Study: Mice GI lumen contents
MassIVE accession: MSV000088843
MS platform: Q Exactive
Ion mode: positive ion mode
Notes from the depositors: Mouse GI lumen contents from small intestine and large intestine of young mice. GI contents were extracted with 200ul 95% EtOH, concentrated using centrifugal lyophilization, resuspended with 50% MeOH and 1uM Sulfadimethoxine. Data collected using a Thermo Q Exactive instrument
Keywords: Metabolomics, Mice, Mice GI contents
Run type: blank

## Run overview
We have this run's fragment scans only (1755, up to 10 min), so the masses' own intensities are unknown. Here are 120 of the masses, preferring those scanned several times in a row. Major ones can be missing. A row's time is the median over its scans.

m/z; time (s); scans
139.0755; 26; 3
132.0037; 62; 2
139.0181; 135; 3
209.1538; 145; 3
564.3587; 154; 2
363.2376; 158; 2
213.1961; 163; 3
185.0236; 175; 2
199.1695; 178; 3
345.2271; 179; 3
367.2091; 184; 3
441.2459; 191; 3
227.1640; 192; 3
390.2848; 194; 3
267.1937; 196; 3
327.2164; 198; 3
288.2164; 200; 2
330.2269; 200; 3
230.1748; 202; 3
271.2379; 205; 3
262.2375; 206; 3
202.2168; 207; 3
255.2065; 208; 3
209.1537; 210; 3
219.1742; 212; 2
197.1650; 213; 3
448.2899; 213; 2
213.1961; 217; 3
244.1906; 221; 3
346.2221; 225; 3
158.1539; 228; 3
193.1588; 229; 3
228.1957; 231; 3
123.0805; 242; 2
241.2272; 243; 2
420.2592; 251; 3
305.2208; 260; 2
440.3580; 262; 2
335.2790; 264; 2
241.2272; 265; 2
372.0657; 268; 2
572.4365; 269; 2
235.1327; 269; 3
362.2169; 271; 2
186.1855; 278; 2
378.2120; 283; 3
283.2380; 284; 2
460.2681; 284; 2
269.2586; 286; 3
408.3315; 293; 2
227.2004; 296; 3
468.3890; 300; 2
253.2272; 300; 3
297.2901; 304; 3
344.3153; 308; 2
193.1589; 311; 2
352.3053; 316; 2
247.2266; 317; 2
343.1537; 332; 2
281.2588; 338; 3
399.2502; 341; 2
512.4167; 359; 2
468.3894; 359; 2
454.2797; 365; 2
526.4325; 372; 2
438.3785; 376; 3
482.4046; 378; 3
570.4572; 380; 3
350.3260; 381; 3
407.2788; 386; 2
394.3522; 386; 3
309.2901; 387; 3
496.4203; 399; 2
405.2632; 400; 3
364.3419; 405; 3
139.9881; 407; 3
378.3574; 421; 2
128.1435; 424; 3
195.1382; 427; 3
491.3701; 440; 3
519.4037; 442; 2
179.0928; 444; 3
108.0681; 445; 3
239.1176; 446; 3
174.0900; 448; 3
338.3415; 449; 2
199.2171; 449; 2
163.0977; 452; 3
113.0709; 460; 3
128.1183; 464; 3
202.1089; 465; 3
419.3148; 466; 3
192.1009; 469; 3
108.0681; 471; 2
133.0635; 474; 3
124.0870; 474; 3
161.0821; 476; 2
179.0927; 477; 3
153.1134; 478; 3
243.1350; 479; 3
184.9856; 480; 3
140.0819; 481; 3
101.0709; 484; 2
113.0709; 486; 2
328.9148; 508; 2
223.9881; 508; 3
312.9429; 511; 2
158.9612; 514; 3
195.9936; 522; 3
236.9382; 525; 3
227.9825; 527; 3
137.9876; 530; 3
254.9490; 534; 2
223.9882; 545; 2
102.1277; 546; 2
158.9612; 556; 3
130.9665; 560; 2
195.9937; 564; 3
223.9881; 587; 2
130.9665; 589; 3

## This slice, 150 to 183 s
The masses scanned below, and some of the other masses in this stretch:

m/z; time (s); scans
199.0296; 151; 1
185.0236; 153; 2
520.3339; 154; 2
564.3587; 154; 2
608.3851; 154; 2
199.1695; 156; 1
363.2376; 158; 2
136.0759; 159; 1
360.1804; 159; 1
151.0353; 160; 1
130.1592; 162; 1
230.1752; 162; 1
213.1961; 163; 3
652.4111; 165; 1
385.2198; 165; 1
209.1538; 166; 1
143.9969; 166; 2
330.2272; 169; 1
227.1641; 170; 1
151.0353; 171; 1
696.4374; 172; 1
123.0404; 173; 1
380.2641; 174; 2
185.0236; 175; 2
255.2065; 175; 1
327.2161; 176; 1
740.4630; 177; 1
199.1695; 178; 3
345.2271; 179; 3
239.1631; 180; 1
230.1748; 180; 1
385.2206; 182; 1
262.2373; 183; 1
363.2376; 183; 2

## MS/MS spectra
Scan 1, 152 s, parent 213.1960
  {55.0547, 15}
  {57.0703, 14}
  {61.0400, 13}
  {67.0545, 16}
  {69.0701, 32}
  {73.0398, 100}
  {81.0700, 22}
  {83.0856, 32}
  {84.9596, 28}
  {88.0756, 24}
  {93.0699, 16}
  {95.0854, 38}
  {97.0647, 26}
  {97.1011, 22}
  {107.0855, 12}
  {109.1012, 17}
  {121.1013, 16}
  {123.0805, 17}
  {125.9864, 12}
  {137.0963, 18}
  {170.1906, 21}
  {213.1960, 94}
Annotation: Ion C12H25N2O+, likely [M+H]+ of C12H24N2O; structure open. Confidence 0.76.
Structure candidates for C12H24N2O [M+H]+, most likely first: 20% C=CCCCCCCCCCNC(N)=O (in silico) | 80% other
Annotated peaks: 55.0547 C4H7+ | 57.0703 C4H9+ | 67.0545 C5H7+ | 69.0701 C5H9+ | 73.0398 C2H5N2O+ | 81.0700 C6H9+ | 83.0856 C6H11+ | 88.0756 C4H10NO+ | 93.0699 C7H9+ | 95.0854 C7H11+ | 97.0647 C6H9O+ | 97.1011 C7H13+ | 107.0855 C8H11+ | 109.1012 C8H13+ | 170.1906 C11H24N+ (loss of HNCO) | 213.1960 C12H25N2O+ precursor

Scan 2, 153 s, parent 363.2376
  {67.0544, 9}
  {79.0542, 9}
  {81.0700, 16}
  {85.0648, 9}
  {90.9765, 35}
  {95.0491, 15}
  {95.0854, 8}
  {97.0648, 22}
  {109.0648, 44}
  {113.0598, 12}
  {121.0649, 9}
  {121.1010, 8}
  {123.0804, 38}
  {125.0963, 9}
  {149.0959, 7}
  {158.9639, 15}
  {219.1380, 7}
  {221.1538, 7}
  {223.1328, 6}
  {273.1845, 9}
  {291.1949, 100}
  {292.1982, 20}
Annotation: Ion C18H35O7+, likely [M+H]+ of C18H34O7; structure open. Confidence 0.77.
Annotated peaks: 67.0544 C5H7+ | 79.0542 C6H7+ | 81.0700 C6H9+ | 85.0648 C5H9O+ | 95.0491 C6H7O+ | 95.0854 C7H11+ | 97.0648 C6H9O+ | 109.0648 C7H9O+ | 113.0598 C6H9O2+ | 121.0649 C8H9O+ | 123.0804 C8H11O+ | 125.0963 C8H13O+ | 149.0959 C10H13O+ | 273.1845 C18H25O2+ | 291.1949 C18H27O3+

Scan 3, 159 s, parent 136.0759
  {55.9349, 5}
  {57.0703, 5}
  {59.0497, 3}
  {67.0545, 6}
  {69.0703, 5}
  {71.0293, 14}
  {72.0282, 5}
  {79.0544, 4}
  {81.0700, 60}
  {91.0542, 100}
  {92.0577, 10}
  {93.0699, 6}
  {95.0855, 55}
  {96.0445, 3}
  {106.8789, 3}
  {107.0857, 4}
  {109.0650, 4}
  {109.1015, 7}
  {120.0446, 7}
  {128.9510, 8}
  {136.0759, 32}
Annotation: Ion formula C8H10NO+; adduct and structure open. Confidence 0.97.
Annotated peaks: 67.0545 C5H7+ (loss of C3H3NO) | 69.0703 C5H9+ (loss of C3HNO) | 79.0544 C6H7+ (loss of C2H3NO) | 81.0700 C6H9+ (loss of C2HNO) | 91.0542 C7H7+ (loss of CH3NO) | 93.0699 C7H9+ (loss of HNCO) | 120.0446 C7H6NO+ (loss of CH4) | 136.0759 C8H10NO+ precursor

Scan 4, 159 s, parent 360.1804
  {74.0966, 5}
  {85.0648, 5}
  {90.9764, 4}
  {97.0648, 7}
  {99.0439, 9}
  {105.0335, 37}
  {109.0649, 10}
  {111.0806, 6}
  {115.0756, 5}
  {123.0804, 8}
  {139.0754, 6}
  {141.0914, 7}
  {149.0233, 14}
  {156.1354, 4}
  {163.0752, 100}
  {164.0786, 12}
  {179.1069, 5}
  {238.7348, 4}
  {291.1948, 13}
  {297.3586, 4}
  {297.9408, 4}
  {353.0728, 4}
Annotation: [M+NH4]+ of C20H22O5; probably Di(propylene glycol) dibenzoate, CC(COCC(C)OC(=O)c1ccccc1)OC(=O)c1ccccc1 or a near isomer. Confidence 0.73. Likely class: Benzene and substituted derivatives.
Structure candidates for C20H22O5 [M+NH4]+, most likely first: 32% Di(propylene glycol) dibenzoate, CC(COCC(C)OC(=O)c1ccccc1)OC(=O)c1ccccc1 | 17% 2-(2-benzoyloxypropoxy)propyl benzoate, CC(COC(=O)c1ccccc1)OCC(C)OC(=O)c1ccccc1 | 7% 3-(3-benzoyloxypropoxy)propyl benzoate, O=C(OCCCOCCCOC(=O)c1ccccc1)c1ccccc1 | 6% 2-(1-benzoyloxypropan-2-yloxy)propyl benzoate, CC(COC(=O)c1ccccc1)OC(C)COC(=O)c1ccccc1 | 38% other
Annotated peaks: 85.0648 C5H9O+ | 97.0648 C6H9O+ | 99.0439 C5H7O2+ | 105.0335 C7H5O+ | 109.0649 C7H9O+ | 111.0806 C7H11O+ | 115.0756 C6H11O2+ | 123.0804 C8H11O+ | 139.0754 C8H11O2+ | 141.0914 C8H13O2+ | 149.0233 C8H5O3+ | 163.0752 C10H11O2+ | 179.1069 C11H15O2+

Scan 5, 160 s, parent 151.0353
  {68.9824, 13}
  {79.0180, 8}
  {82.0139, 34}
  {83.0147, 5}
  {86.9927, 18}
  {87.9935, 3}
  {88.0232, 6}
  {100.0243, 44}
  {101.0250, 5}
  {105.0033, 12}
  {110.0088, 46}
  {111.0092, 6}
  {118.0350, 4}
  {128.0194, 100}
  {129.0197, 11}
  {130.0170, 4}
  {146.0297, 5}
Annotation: Probably not a sample metabolite as such: magnesium adduct ion, MgC5H7N2O2+. Confidence 0.79.

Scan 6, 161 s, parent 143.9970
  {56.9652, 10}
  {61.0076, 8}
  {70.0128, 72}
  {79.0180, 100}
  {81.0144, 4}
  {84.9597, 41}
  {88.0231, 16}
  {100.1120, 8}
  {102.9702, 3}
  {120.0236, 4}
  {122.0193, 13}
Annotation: Reads as inorganic or metal-containing ion. This scan alone may not settle the call. Confidence 0.78.

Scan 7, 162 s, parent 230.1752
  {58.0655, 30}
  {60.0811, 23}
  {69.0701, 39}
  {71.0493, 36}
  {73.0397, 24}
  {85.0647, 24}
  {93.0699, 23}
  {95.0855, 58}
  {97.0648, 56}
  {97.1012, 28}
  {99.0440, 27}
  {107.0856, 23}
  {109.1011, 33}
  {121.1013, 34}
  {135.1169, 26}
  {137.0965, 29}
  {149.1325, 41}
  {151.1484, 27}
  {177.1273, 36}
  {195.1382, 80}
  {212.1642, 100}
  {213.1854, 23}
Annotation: Ion formula C12H24NO3+; adduct and structure open. Confidence 0.99.
Annotated peaks: 69.0701 C5H9+ | 71.0493 C4H7O+ | 85.0647 C5H9O+ | 93.0699 C7H9+ | 95.0855 C7H11+ | 97.0648 C6H9O+ | 97.1012 C7H13+ | 99.0440 C5H7O2+ | 107.0856 C8H11+ | 109.1011 C8H13+ | 135.1169 C10H15+ | 137.0965 C9H13O+ | 149.1325 C11H17+ | 151.1484 C11H19+ (loss of CH5NO3) | 177.1273 C12H17O+ (loss of 2 H2O + NH3) | 195.1382 C12H19O2+ (loss of H2O + NH3) | 212.1642 C12H22NO2+ (loss of H2O)

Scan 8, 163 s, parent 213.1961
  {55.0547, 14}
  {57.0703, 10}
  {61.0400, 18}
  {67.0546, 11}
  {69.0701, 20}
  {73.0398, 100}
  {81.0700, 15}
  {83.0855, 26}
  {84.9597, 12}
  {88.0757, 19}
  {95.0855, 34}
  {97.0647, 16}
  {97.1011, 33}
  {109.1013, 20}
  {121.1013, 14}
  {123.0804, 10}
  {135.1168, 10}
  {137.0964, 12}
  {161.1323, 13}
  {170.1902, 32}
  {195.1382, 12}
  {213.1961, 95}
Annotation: Losses from the precursor: HNCO to 170.1902. Candidate ion formulas, none certain: C12H25N2O+ 0.82. Top candidate: [M+H]+ of C12H24N2O. Under C12H25N2O+: fragment formulas: 170.1902 C11H24N+, 135.1168 C10H15+, 109.1013 C8H13+, 97.1011 C7H13+, 97.0647 C6H9O+, 95.0855 C7H11+, 88.0757 C4H10NO+, 83.0855 C6H11+, 81.0700 C6H9+, 73.0398 C2H5N2O+, 69.0701 C5H9+, 67.0546 C5H7+, 57.0703 C4H9+, 55.0547 C4H7+.

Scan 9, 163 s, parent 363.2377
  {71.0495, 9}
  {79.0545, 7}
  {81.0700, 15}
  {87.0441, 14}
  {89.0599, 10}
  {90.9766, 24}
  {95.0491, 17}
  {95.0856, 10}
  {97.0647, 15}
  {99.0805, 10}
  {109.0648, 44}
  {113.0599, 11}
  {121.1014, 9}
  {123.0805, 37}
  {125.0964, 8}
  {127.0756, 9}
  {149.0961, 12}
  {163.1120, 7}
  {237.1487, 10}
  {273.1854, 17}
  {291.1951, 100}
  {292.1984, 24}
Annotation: Ion C18H35O7+, likely [M+H]+ of C18H34O7; structure open. Confidence 0.78.
Annotated peaks: 71.0495 C4H7O+ | 79.0545 C6H7+ | 81.0700 C6H9+ | 87.0441 C4H7O2+ | 89.0599 C4H9O2+ | 95.0491 C6H7O+ | 95.0856 C7H11+ | 97.0647 C6H9O+ | 99.0805 C6H11O+ | 109.0648 C7H9O+ | 113.0599 C6H9O2+ | 123.0805 C8H11O+ | 125.0964 C8H13O+ | 127.0756 C7H11O2+ | 149.0961 C10H13O+ | 163.1120 C11H15O+ | 273.1854 C18H25O2+ | 291.1951 C18H27O3+

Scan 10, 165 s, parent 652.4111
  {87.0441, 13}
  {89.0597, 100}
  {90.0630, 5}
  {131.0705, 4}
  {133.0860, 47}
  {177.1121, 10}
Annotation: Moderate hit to HO-PEG14-OH, OCCOCCOCCOCCOCCOCCOCCOCCOCCOCCOCCOCCOCCOCCO; C28H58O15 as [M+NH4]+. The formula is firmer than the structure.
Annotated peaks: 87.0441 C4H7O2+ | 89.0597 C4H9O2+ | 131.0705 C6H11O3+ | 133.0860 C6H13O3+ | 177.1121 C8H17O4+

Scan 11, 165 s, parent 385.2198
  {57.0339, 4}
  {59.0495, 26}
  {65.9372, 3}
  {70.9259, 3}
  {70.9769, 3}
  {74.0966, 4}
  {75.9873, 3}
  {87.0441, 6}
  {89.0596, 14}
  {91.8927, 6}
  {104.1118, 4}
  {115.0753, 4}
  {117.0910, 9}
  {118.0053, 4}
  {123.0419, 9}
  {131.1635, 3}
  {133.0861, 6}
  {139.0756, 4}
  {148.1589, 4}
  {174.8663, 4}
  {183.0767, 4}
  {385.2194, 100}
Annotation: Ion C18H34NaO7+, likely [M+Na]+ of C18H34O7; structure open. This ion alone may not settle the call. Confidence 0.77.
Annotated peaks: 57.0339 C3H5O+ | 59.0495 C3H7O+ | 87.0441 C4H7O2+ | 89.0596 C4H9O2+ | 115.0753 C6H11O2+ | 117.0910 C6H13O2+ | 123.0419 C5H8NaO2+ | 133.0861 C6H13O3+ | 139.0756 C8H11O2+ | 385.2194 C18H34NaO7+ precursor

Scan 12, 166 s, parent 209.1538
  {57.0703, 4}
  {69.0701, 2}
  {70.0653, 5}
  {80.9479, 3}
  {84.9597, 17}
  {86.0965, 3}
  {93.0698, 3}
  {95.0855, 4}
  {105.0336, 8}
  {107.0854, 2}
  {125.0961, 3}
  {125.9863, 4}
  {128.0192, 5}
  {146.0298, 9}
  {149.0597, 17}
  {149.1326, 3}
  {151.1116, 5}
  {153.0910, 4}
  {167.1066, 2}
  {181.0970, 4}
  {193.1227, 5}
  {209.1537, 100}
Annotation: Losses from the precursor: C3H6 to 167.1066, C4H8 to 153.0910, C2H4O2 to 149.1326. Fragments with one fitting formula: 151.1116 C10H15O+, 149.1326 C11H17+, 125.0961 C8H13O+, 107.0854 C8H11+, 95.0855 C7H11+, 93.0698 C7H9+, 86.0965 C5H12N+, 69.0701 C5H9+, 57.0703 C4H9+. Possible markers: 86.0965 (leucine or isoleucine immonium).

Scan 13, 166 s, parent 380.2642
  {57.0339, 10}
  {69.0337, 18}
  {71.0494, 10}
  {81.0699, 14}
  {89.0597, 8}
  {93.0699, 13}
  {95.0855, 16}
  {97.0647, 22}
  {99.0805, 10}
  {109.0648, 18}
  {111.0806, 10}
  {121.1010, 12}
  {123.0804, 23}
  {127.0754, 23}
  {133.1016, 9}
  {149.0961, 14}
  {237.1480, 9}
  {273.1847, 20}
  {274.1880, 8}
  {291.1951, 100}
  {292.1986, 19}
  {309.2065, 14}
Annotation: Ion C18H38NO7+, likely [M+NH4]+ of C18H34O7; structure open. Confidence 0.88.
Annotated peaks: 57.0339 C3H5O+ | 69.0337 C4H5O+ | 71.0494 C4H7O+ | 81.0699 C6H9+ | 89.0597 C4H9O2+ | 93.0699 C7H9+ | 95.0855 C7H11+ | 97.0647 C6H9O+ | 99.0805 C6H11O+ | 109.0648 C7H9O+ | 111.0806 C7H11O+ | 123.0804 C8H11O+ | 127.0754 C7H11O2+ | 133.1016 C10H13+ | 149.0961 C10H13O+ | 291.1951 C18H27O3+ | 309.2065 C18H29O4+

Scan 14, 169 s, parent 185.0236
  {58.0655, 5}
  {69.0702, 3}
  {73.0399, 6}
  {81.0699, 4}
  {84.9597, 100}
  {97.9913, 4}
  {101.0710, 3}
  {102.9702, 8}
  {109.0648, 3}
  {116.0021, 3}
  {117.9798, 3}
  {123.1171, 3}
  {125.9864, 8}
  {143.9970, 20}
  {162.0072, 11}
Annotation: Reads as inorganic or metal-containing ion. This scan alone may not settle the call. Confidence 0.78.

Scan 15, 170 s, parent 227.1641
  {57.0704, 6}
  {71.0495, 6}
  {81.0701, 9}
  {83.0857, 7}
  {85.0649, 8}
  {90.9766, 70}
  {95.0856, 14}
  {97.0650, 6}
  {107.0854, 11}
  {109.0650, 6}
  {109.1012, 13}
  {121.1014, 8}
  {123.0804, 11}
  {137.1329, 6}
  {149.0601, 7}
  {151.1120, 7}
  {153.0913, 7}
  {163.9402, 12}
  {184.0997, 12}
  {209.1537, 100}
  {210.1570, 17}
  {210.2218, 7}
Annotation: Ion C13H23O3+, likely [M+H]+ of C13H22O3; structure open. Confidence 0.95.
Annotated peaks: 57.0704 C4H9+ | 71.0495 C4H7O+ | 81.0701 C6H9+ | 83.0857 C6H11+ | 85.0649 C5H9O+ | 95.0856 C7H11+ | 97.0650 C6H9O+ | 107.0854 C8H11+ | 109.0650 C7H9O+ | 109.1012 C8H13+ | 123.0804 C8H11O+ | 137.1329 C10H17+ (loss of C3H6O3) | 151.1120 C10H15O+ (loss of C3H8O2) | 153.0913 C9H13O2+ (loss of C4H10O) | 209.1537 C13H21O2+ (loss of H2O)

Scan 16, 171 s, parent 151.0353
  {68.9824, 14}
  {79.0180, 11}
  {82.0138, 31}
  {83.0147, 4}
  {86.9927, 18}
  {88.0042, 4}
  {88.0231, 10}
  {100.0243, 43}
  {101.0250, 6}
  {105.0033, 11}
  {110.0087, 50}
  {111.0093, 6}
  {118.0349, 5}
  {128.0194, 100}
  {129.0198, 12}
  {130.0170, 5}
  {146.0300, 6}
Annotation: Probably not a sample metabolite as such: magnesium adduct ion, MgC5H7N2O2+. Confidence 0.79.

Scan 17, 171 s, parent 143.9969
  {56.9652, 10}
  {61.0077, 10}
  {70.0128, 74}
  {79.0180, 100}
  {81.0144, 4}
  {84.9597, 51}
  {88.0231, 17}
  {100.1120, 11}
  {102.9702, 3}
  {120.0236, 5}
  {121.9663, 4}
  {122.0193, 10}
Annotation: Reads as inorganic or metal-containing ion. This scan alone may not settle the call. Confidence 0.78.

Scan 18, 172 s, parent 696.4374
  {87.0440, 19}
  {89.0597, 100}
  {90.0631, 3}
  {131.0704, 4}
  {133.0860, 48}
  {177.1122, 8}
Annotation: Likely HO-PEG15-OH, OCCOCCOCCOCCOCCOCCOCCOCCOCCOCCOCCOCCOCCOCCOCCO (C30H62O16, [M+NH4]+). Confidence 0.89. Likely class: Organooxygen compounds.
Structure candidates for C30H62O16 [M+NH4]+, most likely first: 89% HO-PEG15-OH, OCCOCCOCCOCCOCCOCCOCCOCCOCCOCCOCCOCCOCCOCCOCCO | 11% other
Annotated peaks: 87.0440 C4H7O2+ | 89.0597 C4H9O2+ from *CCOCCO | 131.0704 C6H11O3+ | 133.0860 C6H13O3+ from *CCOCCOCCO | 177.1122 C8H17O4+ from *CCOCCOCCOCCO

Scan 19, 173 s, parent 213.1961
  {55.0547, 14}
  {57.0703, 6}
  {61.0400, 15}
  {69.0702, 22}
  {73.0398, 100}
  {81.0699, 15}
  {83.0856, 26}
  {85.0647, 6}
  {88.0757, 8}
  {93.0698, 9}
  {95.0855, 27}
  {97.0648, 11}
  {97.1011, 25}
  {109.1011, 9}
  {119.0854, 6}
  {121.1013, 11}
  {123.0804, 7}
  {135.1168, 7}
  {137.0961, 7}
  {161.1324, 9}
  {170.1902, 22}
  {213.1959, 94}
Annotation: Ion C12H25N2O+, likely [M+H]+ of C12H24N2O; structure open. Confidence 0.77.
Structure candidates for C12H24N2O [M+H]+, most likely first: 20% C=CCCCCCCCCCNC(N)=O (in silico) | 80% other
Annotated peaks: 55.0547 C4H7+ | 57.0703 C4H9+ | 69.0702 C5H9+ | 73.0398 C2H5N2O+ | 81.0699 C6H9+ | 83.0856 C6H11+ | 85.0647 C5H9O+ | 88.0757 C4H10NO+ | 93.0698 C7H9+ | 95.0855 C7H11+ | 97.0648 C6H9O+ | 97.1011 C7H13+ | 109.1011 C8H13+ | 135.1168 C10H15+ | 170.1902 C11H24N+ (loss of HNCO) | 213.1959 C12H25N2O+ precursor

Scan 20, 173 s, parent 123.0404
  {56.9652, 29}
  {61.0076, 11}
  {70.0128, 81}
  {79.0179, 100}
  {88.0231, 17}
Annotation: Probably not a sample metabolite as such: magnesium adduct ion, MgC4H7N2O+. Confidence 0.75.

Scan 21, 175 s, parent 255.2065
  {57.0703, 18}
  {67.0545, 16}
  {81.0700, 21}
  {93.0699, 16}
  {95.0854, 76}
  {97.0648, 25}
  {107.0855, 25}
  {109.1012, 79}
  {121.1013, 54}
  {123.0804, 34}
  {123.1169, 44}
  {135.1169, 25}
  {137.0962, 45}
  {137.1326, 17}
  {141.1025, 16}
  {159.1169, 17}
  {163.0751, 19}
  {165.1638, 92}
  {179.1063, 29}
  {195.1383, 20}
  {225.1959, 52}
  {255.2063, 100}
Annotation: Best ion formula, uncertain: C14H27N2O2+. This scan alone may not settle the call. Confidence 0.80.
Annotated peaks: 57.0703 C4H9+ | 67.0545 C5H7+ | 81.0700 C6H9+ | 93.0699 C7H9+ | 95.0854 C7H11+ | 97.0648 C6H9O+ | 107.0855 C8H11+ | 109.1012 C8H13+ | 123.0804 C8H11O+ | 135.1169 C10H15+ | 137.0962 C9H13O+ | 137.1326 C10H17+ | 141.1025 C7H13N2O+ | 159.1169 C12H15+ | 165.1638 C12H21+ (loss of C2H6N2O2) | 195.1383 C12H19O2+ (loss of C2H8N2) | 225.1959 C13H25N2O+ (loss of CH2O) | 255.2063 C14H27N2O2+ precursor

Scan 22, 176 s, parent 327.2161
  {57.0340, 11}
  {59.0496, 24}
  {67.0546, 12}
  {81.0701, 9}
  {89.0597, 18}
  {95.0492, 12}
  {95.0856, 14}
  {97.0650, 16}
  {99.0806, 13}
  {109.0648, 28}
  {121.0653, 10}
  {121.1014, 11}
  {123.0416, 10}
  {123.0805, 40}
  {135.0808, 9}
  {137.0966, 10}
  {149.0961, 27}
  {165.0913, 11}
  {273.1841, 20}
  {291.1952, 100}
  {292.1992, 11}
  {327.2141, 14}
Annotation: Elutes with scan 13, and together they fit one molecule, C18H34O7, as [M+NH4]+ there and [M+H-2H2O]+ here. So this ion is probably C18H31O5+.
Annotated peaks: 57.0340 C3H5O+ | 59.0496 C3H7O+ | 67.0546 C5H7+ | 81.0701 C6H9+ | 95.0492 C6H7O+ | 95.0856 C7H11+ | 97.0650 C6H9O+ | 99.0806 C6H11O+ | 109.0648 C7H9O+ | 121.0653 C8H9O+ | 123.0805 C8H11O+ | 135.0808 C9H11O+ | 137.0966 C9H13O+ | 149.0961 C10H13O+ | 165.0913 C10H13O2+ | 273.1841 C18H25O2+ (loss of 3 H2O) | 291.1952 C18H27O3+ (loss of 2 H2O) | 327.2141 C18H31O5+ precursor

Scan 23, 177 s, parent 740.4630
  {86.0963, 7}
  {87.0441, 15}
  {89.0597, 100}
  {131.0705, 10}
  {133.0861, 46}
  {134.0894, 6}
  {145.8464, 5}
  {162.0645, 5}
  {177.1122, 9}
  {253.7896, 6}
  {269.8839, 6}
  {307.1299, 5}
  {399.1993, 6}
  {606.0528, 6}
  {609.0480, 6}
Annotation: Likely HO-PEG16-OH, OCCOCCOCCOCCOCCOCCOCCOCCOCCOCCOCCOCCOCCOCCOCCOCCO (C32H66O17, [M+NH4]+). Confidence 0.81.
Structure candidates for C32H66O17 [M+NH4]+, most likely first: 81% HO-PEG16-OH, OCCOCCOCCOCCOCCOCCOCCOCCOCCOCCOCCOCCOCCOCCOCCOCCO | 19% other
Annotated peaks: 87.0441 C4H7O2+ | 89.0597 C4H9O2+ from *CCOCCO | 131.0705 C6H11O3+ | 133.0861 C6H13O3+ from *CCOCCOCCO | 177.1122 C8H17O4+ from *CCOCCOCCOCCO

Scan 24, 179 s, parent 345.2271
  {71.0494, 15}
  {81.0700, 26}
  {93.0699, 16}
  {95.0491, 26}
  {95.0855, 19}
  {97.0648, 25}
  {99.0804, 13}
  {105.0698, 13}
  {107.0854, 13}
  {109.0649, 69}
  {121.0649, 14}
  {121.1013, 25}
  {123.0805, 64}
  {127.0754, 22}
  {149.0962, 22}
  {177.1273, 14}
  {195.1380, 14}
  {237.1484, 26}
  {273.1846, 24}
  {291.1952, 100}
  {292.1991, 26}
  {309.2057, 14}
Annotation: [M+H]+ of C18H32O6; a weak lead is delta14-9-PhytoF, CCC(O)C=CC(O)C1CC(O)C(CCCCCCCC(=O)O)O1 or something close to it. Confidence 0.61.
Structure candidates for C18H32O6 [M+H]+, most likely first: 10% delta14-9-PhytoF, CCC(O)C=CC(O)C1CC(O)C(CCCCCCCC(=O)O)O1 | 5% delta14-10-PhytoF, CCC(O)C=CC1OC(C(O)CCCCCCCC(=O)O)CC1O | 4% FA 18:2+4O, CCC(O)C1CC(O)C(C=CC(O)CCCCCCCC(=O)O)O1 | 3% delta10-13-PhytoF, CCC1OC(C(O)C=CC(O)CCCCCCCC(=O)O)CC1O | 78% other
Annotated peaks: 71.0494 C4H7O+ | 81.0700 C6H9+ | 93.0699 C7H9+ | 95.0491 C6H7O+ | 95.0855 C7H11+ | 97.0648 C6H9O+ | 99.0804 C6H11O+ | 105.0698 C8H9+ | 107.0854 C8H11+ | 109.0649 C7H9O+ | 121.0649 C8H9O+ | 123.0805 C8H11O+ | 127.0754 C7H11O2+ | 149.0962 C10H13O+ | 177.1273 C12H17O+ | 195.1380 C12H19O2+ | 273.1846 C18H25O2+ | 291.1952 C18H27O3+ (loss of 3 H2O) | 309.2057 C18H29O4+ (loss of 2 H2O)

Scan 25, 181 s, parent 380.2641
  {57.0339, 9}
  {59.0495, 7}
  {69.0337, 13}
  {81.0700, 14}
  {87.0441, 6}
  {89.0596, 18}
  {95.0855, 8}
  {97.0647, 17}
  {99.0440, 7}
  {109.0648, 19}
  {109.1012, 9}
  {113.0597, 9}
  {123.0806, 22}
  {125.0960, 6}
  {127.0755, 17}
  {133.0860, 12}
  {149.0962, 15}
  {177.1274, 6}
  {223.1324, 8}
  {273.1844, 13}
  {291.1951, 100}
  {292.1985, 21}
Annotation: Ion C18H38NO7+, likely [M+NH4]+ of C18H34O7; structure open. Confidence 0.91.
Annotated peaks: 57.0339 C3H5O+ | 59.0495 C3H7O+ | 69.0337 C4H5O+ | 81.0700 C6H9+ | 87.0441 C4H7O2+ | 89.0596 C4H9O2+ | 95.0855 C7H11+ | 97.0647 C6H9O+ | 99.0440 C5H7O2+ | 109.0648 C7H9O+ | 109.1012 C8H13+ | 113.0597 C6H9O2+ | 123.0806 C8H11O+ | 125.0960 C8H13O+ | 127.0755 C7H11O2+ | 133.0860 C6H13O3+ | 149.0962 C10H13O+ | 177.1274 C12H17O+ | 291.1951 C18H27O3+

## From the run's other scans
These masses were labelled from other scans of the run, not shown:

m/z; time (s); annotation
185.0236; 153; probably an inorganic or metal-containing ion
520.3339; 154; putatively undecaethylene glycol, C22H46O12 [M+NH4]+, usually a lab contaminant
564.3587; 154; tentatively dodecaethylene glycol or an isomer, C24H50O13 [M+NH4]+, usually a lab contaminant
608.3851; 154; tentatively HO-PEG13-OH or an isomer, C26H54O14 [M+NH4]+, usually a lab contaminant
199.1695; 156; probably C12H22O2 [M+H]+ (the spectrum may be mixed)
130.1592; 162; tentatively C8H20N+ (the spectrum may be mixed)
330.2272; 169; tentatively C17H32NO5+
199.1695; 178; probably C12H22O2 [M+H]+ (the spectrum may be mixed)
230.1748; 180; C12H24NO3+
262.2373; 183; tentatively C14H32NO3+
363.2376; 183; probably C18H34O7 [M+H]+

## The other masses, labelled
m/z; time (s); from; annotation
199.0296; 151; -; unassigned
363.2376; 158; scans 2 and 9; probably C18H34O7 [M+H]+
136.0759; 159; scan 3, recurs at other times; C8H10NO+ (perhaps background, or a peak's tail)
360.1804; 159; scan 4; likely Di(propylene glycol) dibenzoate or an isomer, C20H22O5 [M+NH4]+, usually a lab contaminant
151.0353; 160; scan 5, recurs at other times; probably a magnesium adduct ion (perhaps background, or a peak's tail)
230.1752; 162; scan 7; C12H24NO3+
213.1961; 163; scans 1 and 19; probably C12H24N2O [M+H]+
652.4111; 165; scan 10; tentatively HO-PEG14-OH or an isomer, C28H58O15 [M+NH4]+, usually a lab contaminant
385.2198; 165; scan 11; probably C18H34O7 [M+Na]+
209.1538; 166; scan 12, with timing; probably [M+H-H2O]+ of the molecule that gives 227.1641 (C13H22O3)
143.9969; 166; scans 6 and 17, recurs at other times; probably an inorganic or metal-containing ion (perhaps background, or a peak's tail)
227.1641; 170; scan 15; probably C13H22O3 [M+H]+
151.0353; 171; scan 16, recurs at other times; probably a magnesium adduct ion (perhaps background, or a peak's tail)
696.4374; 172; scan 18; likely HO-PEG15-OH, C30H62O16 [M+NH4]+, usually a lab contaminant
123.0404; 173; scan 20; probably a magnesium adduct ion
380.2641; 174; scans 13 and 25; probably C18H34O7 [M+NH4]+
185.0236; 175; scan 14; probably an inorganic or metal-containing ion
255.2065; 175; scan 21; tentatively C14H27N2O2+
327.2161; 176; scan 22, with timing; probably [M+H-H2O]+ of the molecule that gives 345.2271 (tentatively delta14-9-PhytoF or an isomer)
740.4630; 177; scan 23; likely HO-PEG16-OH, C32H66O17 [M+NH4]+, usually a lab contaminant
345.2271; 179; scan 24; tentatively delta14-9-PhytoF or an isomer, C18H32O6 [M+H]+
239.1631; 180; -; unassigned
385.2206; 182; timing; probably [M+Na]+ of the molecule that gives 363.2376 (C18H34O7)

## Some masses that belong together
- At 170 s, 2 masses probably come from one molecule, C13H22O3: 227.1641 [M+H]+ and 209.1538 [M+H-H2O]+.
- At 179 s, 2 masses probably come from one molecule, tentatively delta14-9-PhytoF or an isomer (C18H32O6): 345.2271 [M+H]+ and 327.2161 [M+H-H2O]+.
- At 183 s, 2 masses probably come from one molecule, C18H34O7: 363.2376 [M+H]+ and 385.2206 [M+Na]+.